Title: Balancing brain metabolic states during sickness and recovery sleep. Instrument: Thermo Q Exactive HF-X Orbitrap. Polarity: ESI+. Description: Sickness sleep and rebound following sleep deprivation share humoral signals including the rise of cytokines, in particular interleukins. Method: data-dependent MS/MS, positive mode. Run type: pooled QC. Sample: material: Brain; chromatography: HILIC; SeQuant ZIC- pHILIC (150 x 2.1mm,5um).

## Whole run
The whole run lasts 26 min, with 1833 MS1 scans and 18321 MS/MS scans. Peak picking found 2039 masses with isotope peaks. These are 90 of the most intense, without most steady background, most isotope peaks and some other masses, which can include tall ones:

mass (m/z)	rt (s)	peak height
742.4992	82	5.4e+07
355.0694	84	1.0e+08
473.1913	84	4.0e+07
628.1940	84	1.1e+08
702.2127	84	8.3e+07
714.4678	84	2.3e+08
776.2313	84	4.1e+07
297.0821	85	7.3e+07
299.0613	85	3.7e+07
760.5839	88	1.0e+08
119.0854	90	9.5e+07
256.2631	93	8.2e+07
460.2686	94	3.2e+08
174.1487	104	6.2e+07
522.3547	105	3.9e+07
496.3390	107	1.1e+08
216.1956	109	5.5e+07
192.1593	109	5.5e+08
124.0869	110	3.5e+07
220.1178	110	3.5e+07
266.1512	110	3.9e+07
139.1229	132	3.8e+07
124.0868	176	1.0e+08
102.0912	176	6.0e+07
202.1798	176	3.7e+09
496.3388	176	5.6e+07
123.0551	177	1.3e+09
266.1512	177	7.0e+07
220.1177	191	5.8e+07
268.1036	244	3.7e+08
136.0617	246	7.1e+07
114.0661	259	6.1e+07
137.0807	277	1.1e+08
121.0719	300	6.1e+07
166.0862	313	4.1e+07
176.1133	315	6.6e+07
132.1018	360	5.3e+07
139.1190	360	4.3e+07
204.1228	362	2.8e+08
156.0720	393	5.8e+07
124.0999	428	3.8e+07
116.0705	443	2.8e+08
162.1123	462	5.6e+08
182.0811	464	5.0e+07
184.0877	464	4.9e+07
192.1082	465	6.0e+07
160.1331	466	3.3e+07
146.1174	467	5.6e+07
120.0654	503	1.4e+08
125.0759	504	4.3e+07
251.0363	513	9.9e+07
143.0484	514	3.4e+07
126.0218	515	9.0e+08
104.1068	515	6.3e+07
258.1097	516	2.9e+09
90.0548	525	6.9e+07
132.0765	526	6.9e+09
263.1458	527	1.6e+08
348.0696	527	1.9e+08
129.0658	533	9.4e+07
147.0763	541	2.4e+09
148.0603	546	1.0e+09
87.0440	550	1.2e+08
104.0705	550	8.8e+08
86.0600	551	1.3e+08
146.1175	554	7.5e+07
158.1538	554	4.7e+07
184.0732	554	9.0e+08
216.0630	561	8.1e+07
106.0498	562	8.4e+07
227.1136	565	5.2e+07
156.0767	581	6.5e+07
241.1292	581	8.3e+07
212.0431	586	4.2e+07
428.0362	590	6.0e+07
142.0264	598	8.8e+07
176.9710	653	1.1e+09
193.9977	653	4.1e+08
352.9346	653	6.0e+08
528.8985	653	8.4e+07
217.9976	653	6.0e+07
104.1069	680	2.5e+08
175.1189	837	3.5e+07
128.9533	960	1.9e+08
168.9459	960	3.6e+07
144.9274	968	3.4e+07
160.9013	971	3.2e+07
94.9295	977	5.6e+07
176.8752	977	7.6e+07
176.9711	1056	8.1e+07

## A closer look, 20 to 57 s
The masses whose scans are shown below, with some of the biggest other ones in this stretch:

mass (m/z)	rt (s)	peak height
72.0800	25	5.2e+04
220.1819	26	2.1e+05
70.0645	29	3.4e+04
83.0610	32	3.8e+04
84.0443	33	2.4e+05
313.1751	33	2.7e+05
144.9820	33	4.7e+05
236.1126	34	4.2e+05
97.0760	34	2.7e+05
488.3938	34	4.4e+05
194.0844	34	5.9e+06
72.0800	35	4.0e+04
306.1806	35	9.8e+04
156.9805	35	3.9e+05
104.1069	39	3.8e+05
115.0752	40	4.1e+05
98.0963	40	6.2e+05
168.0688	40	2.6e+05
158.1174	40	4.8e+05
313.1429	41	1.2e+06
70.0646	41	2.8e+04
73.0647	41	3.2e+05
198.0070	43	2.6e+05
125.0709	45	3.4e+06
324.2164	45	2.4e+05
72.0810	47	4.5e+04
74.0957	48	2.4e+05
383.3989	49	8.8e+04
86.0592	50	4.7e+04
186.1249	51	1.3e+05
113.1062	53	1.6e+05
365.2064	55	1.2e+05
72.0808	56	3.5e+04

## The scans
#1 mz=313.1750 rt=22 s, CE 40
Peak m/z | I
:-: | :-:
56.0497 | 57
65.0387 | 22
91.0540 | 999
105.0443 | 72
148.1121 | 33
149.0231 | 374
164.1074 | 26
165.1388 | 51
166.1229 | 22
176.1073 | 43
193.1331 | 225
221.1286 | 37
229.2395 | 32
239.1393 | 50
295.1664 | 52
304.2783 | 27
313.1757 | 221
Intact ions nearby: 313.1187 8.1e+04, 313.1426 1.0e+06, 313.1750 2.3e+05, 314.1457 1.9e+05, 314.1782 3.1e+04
Tentative formulas, best first: C15H25N2O5+ 0.91. The first would be C15H24N2O5 as [M+H]+. Under C15H25N2O5+: assigned product ions: 239.1393 C12H19N2O3+, 193.1331 C11H17N2O+, 176.1073 C11H14NO+, 165.1388 C10H17N2+, 149.0231 C8H5O3+, 105.0443 C6H5N2+, 91.0540 C7H7+, 56.0497 C3H6N+. The spectrum may be mixed.

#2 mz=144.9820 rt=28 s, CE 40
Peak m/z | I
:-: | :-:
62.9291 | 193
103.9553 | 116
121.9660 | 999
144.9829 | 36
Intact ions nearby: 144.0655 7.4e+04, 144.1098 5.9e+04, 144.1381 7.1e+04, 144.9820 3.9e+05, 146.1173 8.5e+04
Likely inorganic or metal-containing ion. Estimated probability 0.80.

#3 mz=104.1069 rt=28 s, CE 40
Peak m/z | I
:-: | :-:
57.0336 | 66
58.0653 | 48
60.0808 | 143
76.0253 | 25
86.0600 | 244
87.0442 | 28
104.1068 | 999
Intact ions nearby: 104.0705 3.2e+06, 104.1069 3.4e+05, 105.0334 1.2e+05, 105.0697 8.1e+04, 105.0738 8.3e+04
Ion formula C5H14NO+; adduct and structure open. This scan alone may not settle the call. The spectrum may be mixed.

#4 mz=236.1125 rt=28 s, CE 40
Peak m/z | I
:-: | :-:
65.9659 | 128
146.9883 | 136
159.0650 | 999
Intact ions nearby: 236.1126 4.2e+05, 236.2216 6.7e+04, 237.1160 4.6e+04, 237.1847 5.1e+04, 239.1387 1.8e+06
Tentatively triacetin, CC(=O)OCC(COC(C)=O)OC(C)=O or a related isomer (C9H14O6, [M+NH4]+). Estimated probability 0.52.
Peak formulas, by exact mass:
- m/z 159.0650 C7H11O4+ (C2H7NO2 lost)
Candidates for C9H14O6 [M+NH4]+, with the chance of each:
- 0.48 triacetin, CC(=O)OCC(COC(C)=O)OC(C)=O
- 0.52 other

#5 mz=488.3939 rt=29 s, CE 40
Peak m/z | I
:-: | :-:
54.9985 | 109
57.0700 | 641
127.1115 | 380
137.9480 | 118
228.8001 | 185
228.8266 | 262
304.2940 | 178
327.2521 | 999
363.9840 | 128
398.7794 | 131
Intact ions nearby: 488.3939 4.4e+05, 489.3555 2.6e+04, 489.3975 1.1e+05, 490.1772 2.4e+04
Best ion formula, uncertain: C27H54NO6+.
Peak formulas, by exact mass:
- m/z 327.2521 C19H35O4+
- m/z 127.1115 C8H15O+
- m/z 57.0700 C4H9+

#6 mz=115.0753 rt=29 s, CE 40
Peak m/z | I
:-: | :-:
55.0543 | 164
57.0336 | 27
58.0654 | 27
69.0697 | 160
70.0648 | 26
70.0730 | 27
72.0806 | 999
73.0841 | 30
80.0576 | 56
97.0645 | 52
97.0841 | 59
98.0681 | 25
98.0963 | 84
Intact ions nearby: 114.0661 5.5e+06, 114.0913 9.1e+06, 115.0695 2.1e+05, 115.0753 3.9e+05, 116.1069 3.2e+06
Likely formula C6H10O2 ([M+H]+, ion C6H11O2+). The spectrum may be mixed.

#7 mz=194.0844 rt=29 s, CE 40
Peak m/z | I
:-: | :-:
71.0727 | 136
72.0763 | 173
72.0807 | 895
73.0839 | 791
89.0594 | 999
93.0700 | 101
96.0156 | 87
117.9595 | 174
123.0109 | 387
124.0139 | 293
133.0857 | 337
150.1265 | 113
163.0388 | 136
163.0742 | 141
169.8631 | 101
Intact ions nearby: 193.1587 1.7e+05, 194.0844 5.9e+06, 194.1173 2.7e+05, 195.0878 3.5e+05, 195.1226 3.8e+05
Best ion formula, uncertain: C7H16NO3S+. Estimated probability 0.73.
Peak formulas, by exact mass:
- m/z 133.0857 C6H13O3+ (CH3NS lost)
- m/z 123.0109 C3H7O3S+ (C4H9N lost)
- m/z 93.0700 C7H9+
- m/z 89.0594 C4H9O2+
- m/z 72.0807 C4H10N+

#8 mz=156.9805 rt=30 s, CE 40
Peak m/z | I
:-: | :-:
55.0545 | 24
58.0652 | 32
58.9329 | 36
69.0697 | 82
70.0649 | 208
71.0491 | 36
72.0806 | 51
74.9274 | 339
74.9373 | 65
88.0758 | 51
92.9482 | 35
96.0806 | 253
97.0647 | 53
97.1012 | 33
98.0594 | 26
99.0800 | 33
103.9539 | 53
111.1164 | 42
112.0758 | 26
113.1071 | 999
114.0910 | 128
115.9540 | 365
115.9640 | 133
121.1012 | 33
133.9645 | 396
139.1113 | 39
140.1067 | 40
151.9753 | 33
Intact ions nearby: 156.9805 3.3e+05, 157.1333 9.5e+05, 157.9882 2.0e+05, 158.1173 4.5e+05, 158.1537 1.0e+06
No annotation. The spectrum may be mixed.

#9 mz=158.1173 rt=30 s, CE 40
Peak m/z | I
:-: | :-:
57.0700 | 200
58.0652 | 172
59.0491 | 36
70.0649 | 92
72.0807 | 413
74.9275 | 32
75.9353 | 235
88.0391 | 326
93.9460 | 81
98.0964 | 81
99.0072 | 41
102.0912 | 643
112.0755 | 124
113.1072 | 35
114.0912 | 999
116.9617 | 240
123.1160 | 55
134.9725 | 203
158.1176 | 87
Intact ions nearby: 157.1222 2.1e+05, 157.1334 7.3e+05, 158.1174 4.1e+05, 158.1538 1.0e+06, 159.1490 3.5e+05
Likely formula C8H15NO2 ([M+H]+, ion C8H16NO2+). Estimated probability 0.70. The spectrum may be mixed.
Peak formulas, by exact mass:
- m/z 158.1176 precursor
- m/z 114.0912 C6H12NO+ (C2H4O lost)
- m/z 112.0755 C6H10NO+ (C2H6O lost)
- m/z 102.0912 C5H12NO+ (C3H4O lost)
- m/z 98.0964 C6H12N+ (C2H4O2 lost)
- m/z 88.0391 C3H6NO2+ (C5H10 lost)
- m/z 72.0807 C4H10N+ (C4H6O2 lost)
- m/z 70.0649 C4H8N+ (C4H8O2 lost)
- m/z 58.0652 C3H8N+
- m/z 57.0700 C4H9+

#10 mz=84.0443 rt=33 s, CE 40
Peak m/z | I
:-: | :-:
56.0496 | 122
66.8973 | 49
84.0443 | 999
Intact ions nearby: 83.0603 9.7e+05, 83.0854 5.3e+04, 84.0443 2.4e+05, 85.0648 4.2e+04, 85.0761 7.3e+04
Best ion formula, uncertain: C4H6NO+. May be an in-source fragment. Estimated probability 0.90.
Peak formulas, by exact mass:
- m/z 84.0443 precursor
- m/z 56.0496 C3H6N+ (CO lost)

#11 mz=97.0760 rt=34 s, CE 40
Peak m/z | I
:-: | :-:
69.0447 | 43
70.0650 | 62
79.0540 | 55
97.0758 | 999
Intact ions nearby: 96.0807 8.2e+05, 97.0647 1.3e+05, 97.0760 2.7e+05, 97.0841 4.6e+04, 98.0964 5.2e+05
Ion formula C5H9N2+; adduct and structure open. Estimated probability 0.99.
Peak formulas, by exact mass:
- m/z 97.0758 precursor
- m/z 70.0650 C4H8N+ (HCN lost)
- m/z 69.0447 C3H5N2+ (C2H4 lost)

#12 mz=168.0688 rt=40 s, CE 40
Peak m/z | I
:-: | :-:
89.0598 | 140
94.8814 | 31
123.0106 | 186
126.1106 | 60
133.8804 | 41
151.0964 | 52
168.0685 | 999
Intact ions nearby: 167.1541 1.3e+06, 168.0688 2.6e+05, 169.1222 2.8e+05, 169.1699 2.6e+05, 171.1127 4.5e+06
Best ion formula, uncertain: C5H14NO3S+. Estimated probability 0.56. The spectrum may be mixed.
Peak formulas, by exact mass:
- m/z 168.0685 precursor
- m/z 123.0106 C3H7O3S+ (C2H7N lost)
- m/z 89.0598 C4H9O2+ (CH5NOS lost)

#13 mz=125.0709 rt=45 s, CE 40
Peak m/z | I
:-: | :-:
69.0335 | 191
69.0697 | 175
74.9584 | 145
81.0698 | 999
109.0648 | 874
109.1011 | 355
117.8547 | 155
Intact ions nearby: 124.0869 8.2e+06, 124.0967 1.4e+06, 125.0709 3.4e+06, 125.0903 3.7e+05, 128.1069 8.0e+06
Likely formula C6H8N2O ([M+H]+, ion C6H9N2O+). Much of the strong signal is not assigned to this ion.

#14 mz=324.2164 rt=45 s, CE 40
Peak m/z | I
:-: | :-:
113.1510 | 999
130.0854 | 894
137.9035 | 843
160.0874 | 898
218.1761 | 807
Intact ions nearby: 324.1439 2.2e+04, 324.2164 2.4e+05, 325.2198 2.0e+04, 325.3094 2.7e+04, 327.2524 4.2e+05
Best ion formula, uncertain: C18H30NO4+.

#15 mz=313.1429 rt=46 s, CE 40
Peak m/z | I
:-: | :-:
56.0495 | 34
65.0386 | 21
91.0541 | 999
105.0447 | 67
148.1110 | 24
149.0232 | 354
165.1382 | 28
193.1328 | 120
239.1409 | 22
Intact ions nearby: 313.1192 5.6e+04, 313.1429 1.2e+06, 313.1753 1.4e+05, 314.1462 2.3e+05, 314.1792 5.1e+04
Likely Benzyl butyl phthalate, CCCCOC(=O)c1ccccc1C(=O)OCc1ccccc1 or a close isomer (C19H20O4, [M+H]+). Estimated probability 0.85.
Peak formulas, by exact mass:
- m/z 149.0232 C8H5O3+
- m/z 91.0541 C7H7+

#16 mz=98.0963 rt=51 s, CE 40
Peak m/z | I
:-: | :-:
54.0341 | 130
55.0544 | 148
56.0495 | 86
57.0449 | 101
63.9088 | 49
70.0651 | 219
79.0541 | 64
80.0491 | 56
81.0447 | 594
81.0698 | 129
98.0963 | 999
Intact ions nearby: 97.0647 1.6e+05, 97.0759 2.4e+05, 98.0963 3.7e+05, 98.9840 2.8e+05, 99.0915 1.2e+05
Likely formula C6H11N ([M+H]+, ion C6H12N+).

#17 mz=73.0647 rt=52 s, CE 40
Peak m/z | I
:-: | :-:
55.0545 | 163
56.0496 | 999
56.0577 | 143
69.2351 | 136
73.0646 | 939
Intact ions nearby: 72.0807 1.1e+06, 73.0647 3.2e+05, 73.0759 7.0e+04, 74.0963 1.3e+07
Ion formula C4H9O+; adduct and structure open.

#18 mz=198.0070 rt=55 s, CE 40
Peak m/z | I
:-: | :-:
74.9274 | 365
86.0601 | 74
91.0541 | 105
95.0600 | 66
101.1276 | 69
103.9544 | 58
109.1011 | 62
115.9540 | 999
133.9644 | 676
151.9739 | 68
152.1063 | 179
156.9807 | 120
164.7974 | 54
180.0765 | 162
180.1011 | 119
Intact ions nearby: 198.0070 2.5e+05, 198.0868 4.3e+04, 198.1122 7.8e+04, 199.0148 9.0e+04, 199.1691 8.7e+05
Likely inorganic or metal-containing ion. Estimated probability 0.80.

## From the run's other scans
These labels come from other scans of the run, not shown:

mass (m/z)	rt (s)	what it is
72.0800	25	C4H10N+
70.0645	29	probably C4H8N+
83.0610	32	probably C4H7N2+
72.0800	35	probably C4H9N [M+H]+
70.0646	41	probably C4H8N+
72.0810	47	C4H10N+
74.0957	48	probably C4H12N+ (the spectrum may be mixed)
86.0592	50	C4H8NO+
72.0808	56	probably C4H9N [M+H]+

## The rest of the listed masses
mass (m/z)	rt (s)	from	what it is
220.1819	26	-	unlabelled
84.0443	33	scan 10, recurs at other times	tentatively C4H6NO+ (perhaps background, or a peak's tail)
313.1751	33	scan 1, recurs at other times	unlabelled (perhaps background, or a peak's tail)
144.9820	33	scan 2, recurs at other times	probably an inorganic or metal-containing ion (perhaps background, or a peak's tail)
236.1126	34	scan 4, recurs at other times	tentatively triacetin or an isomer, C9H14O6 [M+NH4]+ (perhaps background, or a peak's tail)
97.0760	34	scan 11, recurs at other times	C5H9N2+ (perhaps background, or a peak's tail)
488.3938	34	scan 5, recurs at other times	tentatively C27H54NO6+ (perhaps background, or a peak's tail)
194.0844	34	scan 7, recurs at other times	tentatively C7H16NO3S+ (perhaps background, or a peak's tail)
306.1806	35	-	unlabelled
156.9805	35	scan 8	unlabelled
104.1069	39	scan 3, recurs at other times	probably C5H14NO+ (the spectrum may be mixed) (perhaps background, or a peak's tail)
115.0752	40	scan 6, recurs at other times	probably C6H10O2 [M+H]+ (the spectrum may be mixed) (perhaps background, or a peak's tail)
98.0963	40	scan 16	probably C6H11N [M+H]+
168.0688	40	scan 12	tentatively C5H14NO3S+ (the spectrum may be mixed)
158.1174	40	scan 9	probably C8H15NO2 [M+H]+ (the spectrum may be mixed)
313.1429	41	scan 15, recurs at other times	likely Benzyl butyl phthalate or an isomer, C19H20O4 [M+H]+, usually a lab contaminant (perhaps background, or a peak's tail)
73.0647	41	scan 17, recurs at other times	probably C4H9O+ (perhaps background, or a peak's tail)
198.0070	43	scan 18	probably an inorganic or metal-containing ion
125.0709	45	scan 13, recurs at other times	probably C6H8N2O [M+H]+ (the spectrum may be mixed) (perhaps background, or a peak's tail)
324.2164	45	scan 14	tentatively C18H30NO4+
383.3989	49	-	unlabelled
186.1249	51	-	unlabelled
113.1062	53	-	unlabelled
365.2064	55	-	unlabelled